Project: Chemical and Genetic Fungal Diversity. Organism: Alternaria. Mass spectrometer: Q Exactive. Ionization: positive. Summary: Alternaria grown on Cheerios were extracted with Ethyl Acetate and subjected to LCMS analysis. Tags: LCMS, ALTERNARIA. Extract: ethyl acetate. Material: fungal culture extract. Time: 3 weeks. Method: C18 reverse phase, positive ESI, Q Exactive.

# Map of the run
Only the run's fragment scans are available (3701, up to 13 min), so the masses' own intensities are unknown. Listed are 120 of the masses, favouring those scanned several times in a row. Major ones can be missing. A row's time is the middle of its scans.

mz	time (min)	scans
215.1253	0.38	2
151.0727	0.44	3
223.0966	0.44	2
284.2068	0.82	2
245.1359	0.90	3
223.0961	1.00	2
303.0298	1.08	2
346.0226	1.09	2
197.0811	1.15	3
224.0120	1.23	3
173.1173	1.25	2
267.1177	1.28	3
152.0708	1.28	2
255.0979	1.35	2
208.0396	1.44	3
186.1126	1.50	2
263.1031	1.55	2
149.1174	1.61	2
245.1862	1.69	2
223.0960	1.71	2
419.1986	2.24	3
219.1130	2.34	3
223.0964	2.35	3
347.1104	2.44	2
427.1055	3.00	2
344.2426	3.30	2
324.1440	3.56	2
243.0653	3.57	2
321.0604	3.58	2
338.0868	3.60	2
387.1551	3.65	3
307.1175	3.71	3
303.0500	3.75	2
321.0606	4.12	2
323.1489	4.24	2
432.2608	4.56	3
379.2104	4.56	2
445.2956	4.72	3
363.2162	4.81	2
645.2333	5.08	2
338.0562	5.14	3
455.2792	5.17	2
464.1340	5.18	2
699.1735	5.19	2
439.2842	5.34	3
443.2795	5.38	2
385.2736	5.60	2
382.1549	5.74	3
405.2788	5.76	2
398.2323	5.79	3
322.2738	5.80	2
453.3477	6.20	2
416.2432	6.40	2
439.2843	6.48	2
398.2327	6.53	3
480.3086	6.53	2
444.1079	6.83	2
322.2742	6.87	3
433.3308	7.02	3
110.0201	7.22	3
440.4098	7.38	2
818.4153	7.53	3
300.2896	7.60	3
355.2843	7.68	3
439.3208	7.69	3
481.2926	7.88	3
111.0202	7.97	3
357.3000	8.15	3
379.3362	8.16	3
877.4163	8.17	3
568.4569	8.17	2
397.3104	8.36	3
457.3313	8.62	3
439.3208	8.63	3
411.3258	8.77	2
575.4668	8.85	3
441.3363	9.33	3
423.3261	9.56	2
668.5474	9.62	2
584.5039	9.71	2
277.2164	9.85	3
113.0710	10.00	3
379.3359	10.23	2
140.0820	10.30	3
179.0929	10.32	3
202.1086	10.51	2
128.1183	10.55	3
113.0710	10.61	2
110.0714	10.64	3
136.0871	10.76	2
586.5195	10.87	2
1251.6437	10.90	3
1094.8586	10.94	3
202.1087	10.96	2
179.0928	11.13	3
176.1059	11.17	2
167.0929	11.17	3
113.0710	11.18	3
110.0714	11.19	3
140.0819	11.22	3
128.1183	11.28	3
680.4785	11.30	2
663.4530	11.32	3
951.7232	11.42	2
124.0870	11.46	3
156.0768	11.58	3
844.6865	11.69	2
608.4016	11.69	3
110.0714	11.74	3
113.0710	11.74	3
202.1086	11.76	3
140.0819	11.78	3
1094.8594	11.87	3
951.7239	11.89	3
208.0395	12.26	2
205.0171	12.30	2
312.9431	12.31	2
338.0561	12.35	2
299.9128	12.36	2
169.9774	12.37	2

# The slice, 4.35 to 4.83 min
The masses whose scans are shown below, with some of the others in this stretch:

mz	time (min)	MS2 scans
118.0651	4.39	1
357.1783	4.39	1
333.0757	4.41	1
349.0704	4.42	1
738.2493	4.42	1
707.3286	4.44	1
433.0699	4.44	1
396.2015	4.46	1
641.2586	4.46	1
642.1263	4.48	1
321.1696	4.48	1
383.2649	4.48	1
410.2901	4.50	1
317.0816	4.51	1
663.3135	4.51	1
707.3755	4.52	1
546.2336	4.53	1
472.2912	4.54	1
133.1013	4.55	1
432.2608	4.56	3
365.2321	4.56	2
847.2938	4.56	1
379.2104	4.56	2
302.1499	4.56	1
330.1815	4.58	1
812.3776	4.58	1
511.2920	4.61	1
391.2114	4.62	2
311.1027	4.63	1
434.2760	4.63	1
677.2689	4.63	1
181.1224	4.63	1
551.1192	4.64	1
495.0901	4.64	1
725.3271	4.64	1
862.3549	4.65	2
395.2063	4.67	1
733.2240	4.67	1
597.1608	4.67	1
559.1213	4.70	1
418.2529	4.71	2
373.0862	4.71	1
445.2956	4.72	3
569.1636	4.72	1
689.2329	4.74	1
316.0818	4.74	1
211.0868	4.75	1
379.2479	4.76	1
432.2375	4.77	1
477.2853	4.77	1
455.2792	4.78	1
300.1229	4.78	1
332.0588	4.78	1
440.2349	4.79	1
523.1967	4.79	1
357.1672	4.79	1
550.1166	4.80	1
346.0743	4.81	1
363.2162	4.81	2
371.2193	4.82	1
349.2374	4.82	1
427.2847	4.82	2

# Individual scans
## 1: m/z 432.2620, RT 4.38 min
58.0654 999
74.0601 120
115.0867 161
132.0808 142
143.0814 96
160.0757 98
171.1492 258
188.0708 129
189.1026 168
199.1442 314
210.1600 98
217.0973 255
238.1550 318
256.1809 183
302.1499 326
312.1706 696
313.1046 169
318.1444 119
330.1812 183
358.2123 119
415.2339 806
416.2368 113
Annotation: [M+NH4]+ of C22H30N4O4; a weak lead is Tentoxin, CC(C)CC1NC(=O)C(C)N(C)C(=O)CNC(=O)C(=Cc2ccccc2)N(C)C1=O or something close to it. (p = 0.64).
Peak assignments: m/z 58.0654 C3H8N+; m/z 74.0601 C3H8NO+; m/z 115.0867 C5H11N2O+; m/z 132.0808 C9H10N+; m/z 143.0814 C6H11N2O2+; m/z 160.0757 C10H10NO+; m/z 171.1492 C9H19N2O+; m/z 188.0708 C11H10NO2+; m/z 189.1026 C11H13N2O+; m/z 199.1442 C10H19N2O2+; m/z 210.1600 C11H20N3O+; m/z 217.0973 C12H13N2O2+; m/z 238.1550 C12H20N3O2+; m/z 256.1809 C16H22N3+; m/z 302.1499 C16H20N3O3+; m/z 312.1706 C18H22N3O2+; m/z 318.1444 C16H20N3O4+; m/z 330.1812 C18H24N3O3+; m/z 358.2123 C20H28N3O3+ (loss of C2H6N2O); m/z 415.2339 C22H31N4O4+ (loss of NH3)

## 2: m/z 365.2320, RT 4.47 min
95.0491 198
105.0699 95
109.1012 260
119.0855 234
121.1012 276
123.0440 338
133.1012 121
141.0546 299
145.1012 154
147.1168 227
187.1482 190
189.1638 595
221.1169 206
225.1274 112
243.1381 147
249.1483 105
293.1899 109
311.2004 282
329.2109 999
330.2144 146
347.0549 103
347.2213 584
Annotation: The ion is C21H33O5+. (p = 1.00).
Peak assignments: m/z 95.0491 C6H7O+; m/z 105.0699 C8H9+; m/z 109.1012 C8H13+; m/z 119.0855 C9H11+; m/z 123.0440 C7H7O2+; m/z 133.1012 C10H13+; m/z 141.0546 C7H9O3+; m/z 145.1012 C11H13+; m/z 147.1168 C11H15+; m/z 187.1482 C14H19+; m/z 189.1638 C14H21+; m/z 221.1169 C13H17O3+; m/z 249.1483 C15H21O3+; m/z 293.1899 C21H25O+; m/z 311.2004 C21H27O2+ (loss of 3 H2O); m/z 329.2109 C21H29O3+ (loss of 2 H2O); m/z 347.2213 C21H31O4+ (loss of H2O)

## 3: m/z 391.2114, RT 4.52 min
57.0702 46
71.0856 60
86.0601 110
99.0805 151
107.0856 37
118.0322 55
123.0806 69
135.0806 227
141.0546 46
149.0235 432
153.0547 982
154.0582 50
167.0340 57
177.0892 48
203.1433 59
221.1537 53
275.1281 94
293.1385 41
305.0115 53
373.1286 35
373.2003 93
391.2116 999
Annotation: The ion is C22H31O6+. (p = 1.00).
Peak assignments: m/z 57.0702 C4H9+; m/z 71.0856 C5H11+; m/z 99.0805 C6H11O+; m/z 123.0806 C8H11O+; m/z 135.0806 C9H11O+; m/z 141.0546 C7H9O3+; m/z 149.0235 C8H5O3+; m/z 153.0547 C8H9O3+; m/z 167.0340 C8H7O4+; m/z 203.1433 C14H19O+; m/z 221.1537 C14H21O2+; m/z 275.1281 C16H19O4+; m/z 293.1385 C16H21O5+ (loss of C6H10O); m/z 373.2003 C22H29O5+ (loss of H2O); m/z 391.2116 C22H31O6+ precursor

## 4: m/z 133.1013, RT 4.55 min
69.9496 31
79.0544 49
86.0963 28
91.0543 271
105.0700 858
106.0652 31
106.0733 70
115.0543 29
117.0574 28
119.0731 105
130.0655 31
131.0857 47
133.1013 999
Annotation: The ion is C10H13+. (p = 1.00).
Peak assignments: m/z 79.0544 C6H7+ (loss of C4H6); m/z 91.0543 C7H7+ (loss of C3H6); m/z 105.0700 C8H9+ (loss of C2H4); m/z 133.1013 C10H13+ precursor

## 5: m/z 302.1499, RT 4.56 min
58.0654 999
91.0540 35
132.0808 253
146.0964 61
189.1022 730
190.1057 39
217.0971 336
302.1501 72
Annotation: Best ion formula, uncertain: C16H20N3O3+. (p = 0.74).
Peak assignments: m/z 58.0654 C3H8N+; m/z 132.0808 C9H10N+; m/z 146.0964 C10H12N+; m/z 189.1022 C11H13N2O+; m/z 217.0971 C12H13N2O2+ (loss of C4H7NO); m/z 302.1501 C16H20N3O3+ precursor

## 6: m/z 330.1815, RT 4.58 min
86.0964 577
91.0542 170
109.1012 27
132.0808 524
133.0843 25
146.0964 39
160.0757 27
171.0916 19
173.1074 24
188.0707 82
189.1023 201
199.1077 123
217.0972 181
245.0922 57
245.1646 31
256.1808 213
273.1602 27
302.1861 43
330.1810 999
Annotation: The ion is C18H24N3O3+. (p = 0.99).
Peak assignments: m/z 86.0964 C5H12N+; m/z 91.0542 C7H7+; m/z 109.1012 C8H13+; m/z 132.0808 C9H10N+; m/z 146.0964 C10H12N+; m/z 160.0757 C10H10NO+; m/z 173.1074 C11H13N2+; m/z 188.0707 C11H10NO2+; m/z 189.1023 C11H13N2O+; m/z 199.1077 C9H15N2O3+; m/z 217.0972 C12H13N2O2+; m/z 245.0922 C13H13N2O3+ (loss of C5H11N); m/z 245.1646 C15H21N2O+ (loss of C3H3NO2); m/z 256.1808 C16H22N3+ (loss of C2H2O3); m/z 273.1602 C16H21N2O2+ (loss of C2H3NO); m/z 302.1861 C17H24N3O2+ (loss of CO); m/z 330.1810 C18H24N3O3+ precursor

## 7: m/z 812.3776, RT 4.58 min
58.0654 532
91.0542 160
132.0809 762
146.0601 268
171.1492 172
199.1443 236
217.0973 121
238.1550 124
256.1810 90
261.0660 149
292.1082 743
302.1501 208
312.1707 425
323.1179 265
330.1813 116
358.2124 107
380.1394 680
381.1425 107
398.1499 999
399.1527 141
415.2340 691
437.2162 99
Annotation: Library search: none. Formula: undetermined. By mass alone: 171.1492 C9H19N2O+, 132.0809 C9H10N+, 91.0542 C7H7+, 58.0654 C3H8N+. Often a marker: 91.0542 (benzyl or tropylium); isomers are possible.

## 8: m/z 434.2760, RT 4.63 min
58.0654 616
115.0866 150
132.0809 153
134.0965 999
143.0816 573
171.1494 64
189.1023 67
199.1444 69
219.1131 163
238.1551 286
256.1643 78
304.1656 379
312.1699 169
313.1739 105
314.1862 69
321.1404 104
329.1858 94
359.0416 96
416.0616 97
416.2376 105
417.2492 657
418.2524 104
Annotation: Ion C22H36N5O4+, likely [M+NH4]+ of C22H32N4O4; structure open. (p = 0.97). Likely class: Carboxylic acids and derivatives.
Peak assignments: m/z 58.0654 C3H8N+; m/z 115.0866 C5H11N2O+; m/z 132.0809 C9H10N+; m/z 134.0965 C9H12N+; m/z 143.0816 C6H11N2O2+; m/z 171.1494 C9H19N2O+; m/z 189.1023 C11H13N2O+; m/z 199.1444 C10H19N2O2+; m/z 219.1131 C12H15N2O2+; m/z 238.1551 C12H20N3O2+; m/z 304.1656 C16H22N3O3+; m/z 313.1739 C13H23N5O4+•; m/z 314.1862 C18H24N3O2+; m/z 329.1858 C19H25N2O3+; m/z 417.2492 C22H33N4O4+ (loss of NH3)

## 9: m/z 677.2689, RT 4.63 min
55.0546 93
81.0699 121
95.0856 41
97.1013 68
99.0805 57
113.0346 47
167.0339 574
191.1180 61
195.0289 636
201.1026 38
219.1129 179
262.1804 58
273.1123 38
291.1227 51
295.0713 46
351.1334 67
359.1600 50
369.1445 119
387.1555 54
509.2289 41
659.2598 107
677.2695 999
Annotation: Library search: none. Formula candidates: C34H40F3N2O9+ 0.88. Top candidate: [M+H]+ of C34H39F3N2O9. Under C34H40F3N2O9+: fragment formulas: 659.2598 C34H38F3N2O8+, 351.1334 C20H19N2O4+, 295.0713 C16H11N2O4+, 291.1227 C16H19O5+, 273.1123 C16H17O4+, 262.1804 C16H24NO2+, 219.1129 C12H15N2O2+, 195.0289 C9H7O5+, 191.1180 C11H15N2O+, 167.0339 C8H7O4+, 113.0346 C4H5N2O2+, 99.0805 C6H11O+, 97.1013 C7H13+, 95.0856 C7H11+, 81.0699 C6H9+, 55.0546 C4H7+. Precursor loses H2O to 659.2598.

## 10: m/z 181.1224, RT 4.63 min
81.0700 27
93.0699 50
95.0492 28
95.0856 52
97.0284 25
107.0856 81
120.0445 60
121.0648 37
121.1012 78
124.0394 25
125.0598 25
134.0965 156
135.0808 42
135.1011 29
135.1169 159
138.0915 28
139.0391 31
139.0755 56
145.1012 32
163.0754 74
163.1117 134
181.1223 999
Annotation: The ion is C11H17O2+. (p = 1.00).
Peak assignments: m/z 81.0700 C6H9+; m/z 93.0699 C7H9+ (loss of C4H8O2); m/z 95.0492 C6H7O+ (loss of C5H10O); m/z 95.0856 C7H11+ (loss of C4H6O2); m/z 97.0284 C5H5O2+ (loss of C6H12); m/z 107.0856 C8H11+ (loss of C3H6O2); m/z 121.0648 C8H9O+ (loss of C3H8O); m/z 125.0598 C7H9O2+ (loss of C4H8); m/z 135.0808 C9H11O+ (loss of C2H6O); m/z 135.1169 C10H15+ (loss of CH2O2); m/z 139.0755 C8H11O2+ (loss of C3H6); m/z 145.1012 C11H13+ (loss of 2 H2O); m/z 163.1117 C11H15O+ (loss of H2O); m/z 181.1223 C11H17O2+ precursor
Structure candidates, most likely first: 0.26 Dihydroactinidiolide, CC1(C)CCCC2(C)OC(=O)C=C12 as [M+H]+; 0.15 5-(but-3-en-1-yl)-3-propylfuran-2(5H)-one, C=CCCC1C=C(CCC)C(=O)O1 as [M+H]+; 0.03 2-(4-hydroxy-4-methylhexyl)-2H-furan-5-one, CCC(C)(O)CCCC1C=CC(=O)O1 as [M+H-H2O]+ (in silico); 0.56 none of these

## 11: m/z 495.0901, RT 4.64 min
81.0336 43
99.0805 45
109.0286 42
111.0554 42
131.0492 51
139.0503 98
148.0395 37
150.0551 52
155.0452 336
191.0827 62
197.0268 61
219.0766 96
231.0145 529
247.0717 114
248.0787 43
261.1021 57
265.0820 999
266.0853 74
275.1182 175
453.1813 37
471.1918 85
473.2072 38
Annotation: Likely calcium adduct ion: CaC17H24N2O11Na+. (p = 0.52)

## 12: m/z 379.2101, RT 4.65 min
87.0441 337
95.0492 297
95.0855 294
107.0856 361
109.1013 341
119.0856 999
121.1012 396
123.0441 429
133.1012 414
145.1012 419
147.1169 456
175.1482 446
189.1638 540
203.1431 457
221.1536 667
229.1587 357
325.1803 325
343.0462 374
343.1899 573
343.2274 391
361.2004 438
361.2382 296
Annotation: The ion is C21H31O6+. (p = 1.00).
Peak assignments: m/z 87.0441 C4H7O2+; m/z 95.0492 C6H7O+; m/z 95.0855 C7H11+; m/z 107.0856 C8H11+; m/z 109.1013 C8H13+; m/z 119.0856 C9H11+; m/z 123.0441 C7H7O2+; m/z 133.1012 C10H13+; m/z 145.1012 C11H13+; m/z 147.1169 C11H15+; m/z 175.1482 C13H19+; m/z 189.1638 C14H21+; m/z 203.1431 C14H19O+; m/z 221.1536 C14H21O2+; m/z 229.1587 C16H21O+; m/z 325.1803 C21H25O3+ (loss of 3 H2O); m/z 343.1899 C21H27O4+ (loss of 2 H2O); m/z 361.2004 C21H29O5+ (loss of H2O)
Structure candidates for C21H30O6 [M+H]+, most likely first: 0.07 Tricycloalterfurene F, CC(=CC1CC2(C)OC3=C(CC2O1)C(=O)C(O)CC3)CCCC(C)C(=O)O; 0.03 Tricycloalterfurene E, CC(=CC1CC2(C)OC3=C(CC2O1)C(=O)CCC3O)CCCC(C)C(=O)O; 0.90 none of these

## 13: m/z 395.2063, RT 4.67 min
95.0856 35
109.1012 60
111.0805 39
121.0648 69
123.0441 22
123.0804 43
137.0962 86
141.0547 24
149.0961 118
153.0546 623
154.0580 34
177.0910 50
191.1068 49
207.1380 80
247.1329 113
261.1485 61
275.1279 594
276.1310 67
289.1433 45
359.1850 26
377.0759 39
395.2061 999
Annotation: Ion C21H31O7+, likely [M+H]+ of C21H30O7; structure open. (p = 0.93).
Peak assignments: m/z 95.0856 C7H11+; m/z 109.1012 C8H13+; m/z 111.0805 C7H11O+; m/z 121.0648 C8H9O+; m/z 123.0804 C8H11O+; m/z 137.0962 C9H13O+; m/z 149.0961 C10H13O+; m/z 153.0546 C8H9O3+; m/z 177.0910 C11H13O2+; m/z 191.1068 C12H15O2+; m/z 207.1380 C13H19O2+; m/z 247.1329 C15H19O3+; m/z 261.1485 C16H21O3+; m/z 275.1279 C16H19O4+; m/z 289.1433 C17H21O4+; m/z 359.1850 C21H27O5+ (loss of 2 H2O); m/z 395.2061 C21H31O7+ precursor
Structure candidates for C21H30O7 [M+H]+, most likely first: 0.38 Emerone C, Cc1oc(=O)c2c(c1C)OC1(C)C(C2)C(C)C(C)(O)OC1C(O)C(=O)C(C)C; 0.62 none of these

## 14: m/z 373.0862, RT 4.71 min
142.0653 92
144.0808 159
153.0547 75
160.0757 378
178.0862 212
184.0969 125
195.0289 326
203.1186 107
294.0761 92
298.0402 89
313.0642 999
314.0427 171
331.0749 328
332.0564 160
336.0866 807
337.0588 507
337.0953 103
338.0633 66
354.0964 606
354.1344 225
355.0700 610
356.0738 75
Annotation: Best ion formula, uncertain: C18H17N2O5S+.

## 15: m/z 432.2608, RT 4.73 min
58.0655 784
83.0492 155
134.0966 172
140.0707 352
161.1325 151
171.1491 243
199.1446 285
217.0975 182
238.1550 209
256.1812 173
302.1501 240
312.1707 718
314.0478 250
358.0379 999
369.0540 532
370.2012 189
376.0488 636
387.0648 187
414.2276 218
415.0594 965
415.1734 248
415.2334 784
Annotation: The ion is C22H34N5O4+. (p = 1.00).
Peak assignments: m/z 58.0655 C3H8N+; m/z 83.0492 C5H7O+; m/z 134.0966 C9H12N+; m/z 140.0707 C7H10NO2+; m/z 161.1325 C12H17+; m/z 171.1491 C9H19N2O+; m/z 199.1446 C10H19N2O2+; m/z 217.0975 C12H13N2O2+; m/z 238.1550 C12H20N3O2+; m/z 256.1812 C16H22N3+; m/z 302.1501 C16H20N3O3+; m/z 312.1707 C18H22N3O2+; m/z 414.2276 C22H30N4O4+•; m/z 415.2334 C22H31N4O4+ (loss of NH3)

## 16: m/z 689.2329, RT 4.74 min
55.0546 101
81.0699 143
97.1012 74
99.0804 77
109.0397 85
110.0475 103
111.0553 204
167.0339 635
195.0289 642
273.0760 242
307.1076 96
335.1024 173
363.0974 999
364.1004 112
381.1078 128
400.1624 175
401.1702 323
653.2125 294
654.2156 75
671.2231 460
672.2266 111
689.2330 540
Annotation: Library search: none. Formula candidates: C36H37N2O12+ 0.16; C28H41N4O14S+ 0.12. Precursor loses H2O to 671.2231, 2 H2O to 653.2125. By mass alone: 111.0553 C5H7N2O+, 109.0397 C5H5N2O+, 99.0804 C6H11O+, 97.1012 C7H13+, 81.0699 C6H9+, 55.0546 C4H7+.

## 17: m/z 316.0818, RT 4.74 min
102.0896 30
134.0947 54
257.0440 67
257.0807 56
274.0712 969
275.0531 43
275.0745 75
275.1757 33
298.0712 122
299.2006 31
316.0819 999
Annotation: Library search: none. Formula candidates: C16H14NO6+ 0.94. Top candidate: [M+H]+ of C16H13NO6. Under C16H14NO6+: assigned ions: 298.0712 C16H12NO5+, 274.0712 C14H12NO5+, 257.0807 C15H13O4+, 257.0440 C14H9O5+. Precursor loses H2O to 298.0712, C2H2O to 274.0712.

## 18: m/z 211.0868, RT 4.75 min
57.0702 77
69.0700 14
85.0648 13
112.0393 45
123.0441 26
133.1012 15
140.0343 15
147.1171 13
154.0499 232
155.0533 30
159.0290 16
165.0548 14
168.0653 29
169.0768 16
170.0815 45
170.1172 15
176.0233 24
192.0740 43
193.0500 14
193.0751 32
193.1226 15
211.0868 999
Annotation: Best ion formula, uncertain: C13H11N2O+. The call may need more than this one scan.

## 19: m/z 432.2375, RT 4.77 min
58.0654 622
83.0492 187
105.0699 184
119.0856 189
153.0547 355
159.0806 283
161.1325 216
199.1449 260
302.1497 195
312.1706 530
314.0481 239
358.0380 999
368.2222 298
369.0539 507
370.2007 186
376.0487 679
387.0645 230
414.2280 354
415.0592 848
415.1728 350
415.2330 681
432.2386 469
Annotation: The ion is C24H34NO6+. This scan alone may not settle the call.

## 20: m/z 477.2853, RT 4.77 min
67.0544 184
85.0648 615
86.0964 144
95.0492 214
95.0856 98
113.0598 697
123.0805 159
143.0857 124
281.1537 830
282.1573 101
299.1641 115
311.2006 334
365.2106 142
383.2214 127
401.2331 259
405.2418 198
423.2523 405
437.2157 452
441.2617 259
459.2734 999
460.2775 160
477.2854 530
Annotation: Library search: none. Formula: undetermined. By mass alone: 143.0857 C11H11+, 123.0805 C8H11O+, 113.0598 C6H9O2+, 95.0856 C7H11+, 95.0492 C6H7O+, 86.0964 C5H12N+, 85.0648 C5H9O+, 67.0544 C5H7+.

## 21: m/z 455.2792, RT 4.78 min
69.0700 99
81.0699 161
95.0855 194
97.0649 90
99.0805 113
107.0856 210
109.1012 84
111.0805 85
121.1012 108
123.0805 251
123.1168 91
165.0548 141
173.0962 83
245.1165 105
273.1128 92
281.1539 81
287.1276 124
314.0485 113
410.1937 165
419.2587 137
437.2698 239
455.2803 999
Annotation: Best ion formula, uncertain: C28H39O5+. (p = 0.73).
Peak assignments: m/z 69.0700 C5H9+; m/z 81.0699 C6H9+; m/z 95.0855 C7H11+; m/z 97.0649 C6H9O+; m/z 99.0805 C6H11O+; m/z 107.0856 C8H11+; m/z 109.1012 C8H13+; m/z 111.0805 C7H11O+; m/z 123.0805 C8H11O+; m/z 123.1168 C9H15+; m/z 165.0548 C9H9O3+; m/z 173.0962 C12H13O+; m/z 245.1165 C15H17O3+; m/z 273.1128 C16H17O4+; m/z 281.1539 C19H21O2+; m/z 287.1276 C17H19O4+; m/z 419.2587 C28H35O3+ (loss of 2 H2O); m/z 437.2698 C28H37O4+ (loss of H2O); m/z 455.2803 C28H39O5+ precursor

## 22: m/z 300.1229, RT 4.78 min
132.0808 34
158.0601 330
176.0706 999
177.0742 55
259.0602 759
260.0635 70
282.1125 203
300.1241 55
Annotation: Ion C17H18NO4+, likely [M+H]+ of C17H17NO4; structure open. (p = 0.91).
Peak assignments: m/z 158.0601 C10H8NO+; m/z 176.0706 C10H10NO2+; m/z 282.1125 C17H16NO3+ (loss of H2O); m/z 300.1241 C17H18NO4+ precursor

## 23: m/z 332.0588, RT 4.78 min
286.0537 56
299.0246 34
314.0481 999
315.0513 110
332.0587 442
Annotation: Best ion formula, uncertain: C16H14NO5S+. (p = 0.51).
Peak assignments: m/z 286.0537 C15H12NO3S+ (loss of CH2O2); m/z 314.0481 C16H12NO4S+ (loss of H2O); m/z 332.0587 C16H14NO5S+ precursor
Structure candidates for C16H13NO5S [M+H]+, most likely first: 0.17 Altenusinoide B, COc1cc(O)c(C(=O)O)c(-c2cc(O)c3ncsc3c2C)c1; 0.10 Altenusinoide A, COc1cc(O)c(C(=O)O)c(-c2c(C)cc(O)c3ncsc23)c1; 0.73 none of these

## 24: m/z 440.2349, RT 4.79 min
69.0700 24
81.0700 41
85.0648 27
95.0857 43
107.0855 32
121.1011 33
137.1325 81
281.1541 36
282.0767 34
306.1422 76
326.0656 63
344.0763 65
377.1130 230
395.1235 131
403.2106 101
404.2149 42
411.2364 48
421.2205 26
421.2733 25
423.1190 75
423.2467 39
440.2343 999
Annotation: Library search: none. Formula: undetermined. By mass alone: 137.1325 C10H17+, 107.0855 C8H11+, 95.0857 C7H11+, 85.0648 C5H9O+, 81.0700 C6H9+, 69.0700 C5H9+.

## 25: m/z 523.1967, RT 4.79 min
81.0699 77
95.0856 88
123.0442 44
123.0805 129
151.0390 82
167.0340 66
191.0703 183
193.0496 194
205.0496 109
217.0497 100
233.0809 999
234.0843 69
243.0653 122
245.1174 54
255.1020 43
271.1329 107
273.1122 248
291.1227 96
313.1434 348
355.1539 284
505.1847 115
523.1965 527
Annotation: The ion is C29H31O9+. (p = 0.98).
Peak assignments: m/z 81.0699 C6H9+; m/z 95.0856 C7H11+; m/z 123.0442 C7H7O2+; m/z 123.0805 C8H11O+; m/z 151.0390 C8H7O3+; m/z 167.0340 C8H7O4+; m/z 191.0703 C11H11O3+; m/z 193.0496 C10H9O4+; m/z 205.0496 C11H9O4+; m/z 217.0497 C12H9O4+; m/z 233.0809 C13H13O4+; m/z 243.0653 C14H11O4+; m/z 245.1174 C15H17O3+; m/z 255.1020 C16H15O3+; m/z 271.1329 C17H19O3+; m/z 273.1122 C16H17O4+; m/z 291.1227 C16H19O5+; m/z 313.1434 C19H21O4+; m/z 355.1539 C21H23O5+; m/z 505.1847 C29H29O8+ (loss of H2O); m/z 523.1965 C29H31O9+ precursor

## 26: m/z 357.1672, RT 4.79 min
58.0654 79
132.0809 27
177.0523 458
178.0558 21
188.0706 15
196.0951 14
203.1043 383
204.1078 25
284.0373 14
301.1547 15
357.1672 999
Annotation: Ion C19H26NaO5+, likely [M+Na]+ of C19H26O5; structure open. This scan alone may not settle the call. (p = 0.86).
Peak assignments: m/z 177.0523 C8H10NaO3+; m/z 203.1043 C11H16NaO2+; m/z 357.1672 C19H26NaO5+ precursor

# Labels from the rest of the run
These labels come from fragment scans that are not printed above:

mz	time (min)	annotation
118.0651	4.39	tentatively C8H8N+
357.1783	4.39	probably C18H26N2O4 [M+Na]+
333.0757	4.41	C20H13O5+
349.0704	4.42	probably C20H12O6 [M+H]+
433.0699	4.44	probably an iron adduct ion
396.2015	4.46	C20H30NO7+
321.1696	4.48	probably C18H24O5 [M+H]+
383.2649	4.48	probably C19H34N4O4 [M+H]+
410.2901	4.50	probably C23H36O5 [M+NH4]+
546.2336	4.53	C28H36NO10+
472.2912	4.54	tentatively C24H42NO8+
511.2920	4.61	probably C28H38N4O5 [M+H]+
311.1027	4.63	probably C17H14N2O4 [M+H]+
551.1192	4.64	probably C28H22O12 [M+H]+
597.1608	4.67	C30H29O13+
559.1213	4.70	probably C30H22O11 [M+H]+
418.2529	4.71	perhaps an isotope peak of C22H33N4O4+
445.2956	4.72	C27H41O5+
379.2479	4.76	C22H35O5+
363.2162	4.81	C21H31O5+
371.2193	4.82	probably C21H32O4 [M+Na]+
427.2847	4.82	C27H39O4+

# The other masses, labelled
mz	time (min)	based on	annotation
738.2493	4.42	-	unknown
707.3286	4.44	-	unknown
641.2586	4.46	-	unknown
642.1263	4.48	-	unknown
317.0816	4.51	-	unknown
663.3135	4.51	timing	probably [2M+Na]+ of the molecule that gives 321.1696 (C18H24O5)
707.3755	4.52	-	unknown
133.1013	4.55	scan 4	C10H13+
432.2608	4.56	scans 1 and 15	tentatively Tentoxin or an isomer, C22H30N4O4 [M+NH4]+
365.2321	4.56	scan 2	C21H33O5+
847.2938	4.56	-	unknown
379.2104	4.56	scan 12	C21H31O6+
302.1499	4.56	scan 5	tentatively C16H20N3O3+
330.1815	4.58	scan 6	C18H24N3O3+
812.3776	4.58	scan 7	unknown
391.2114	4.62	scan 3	C22H31O6+
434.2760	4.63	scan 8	probably C22H32N4O4 [M+NH4]+
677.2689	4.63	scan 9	unknown
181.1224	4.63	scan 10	C11H17O2+
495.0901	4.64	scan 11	probably a calcium adduct ion
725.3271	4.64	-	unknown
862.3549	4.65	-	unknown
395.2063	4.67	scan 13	probably C21H30O7 [M+H]+
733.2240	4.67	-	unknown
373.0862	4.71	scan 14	tentatively C18H17N2O5S+
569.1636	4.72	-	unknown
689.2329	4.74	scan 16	unknown
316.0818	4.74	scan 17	unknown
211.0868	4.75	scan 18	tentatively C13H11N2O+
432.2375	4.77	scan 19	probably C24H34NO6+
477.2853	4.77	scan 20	unknown
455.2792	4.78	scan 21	tentatively C28H39O5+
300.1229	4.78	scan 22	probably C17H17NO4 [M+H]+
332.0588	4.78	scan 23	tentatively C16H14NO5S+
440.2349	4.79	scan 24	unknown
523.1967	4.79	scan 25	C29H31O9+
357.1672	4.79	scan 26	probably C19H26O5 [M+Na]+
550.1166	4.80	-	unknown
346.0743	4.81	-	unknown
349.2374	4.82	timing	probably [M+H]+ of the molecule that gives 371.2193 (C21H32O4)

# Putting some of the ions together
- At 4.48 min, 2 masses probably come from one molecule, C18H24O5: 321.1696 [M+H]+ and 663.3135 [2M+Na]+.
- At 4.82 min, 2 masses probably come from one molecule, C21H32O4: 371.2193 [M+Na]+ and 349.2374 [M+H]+.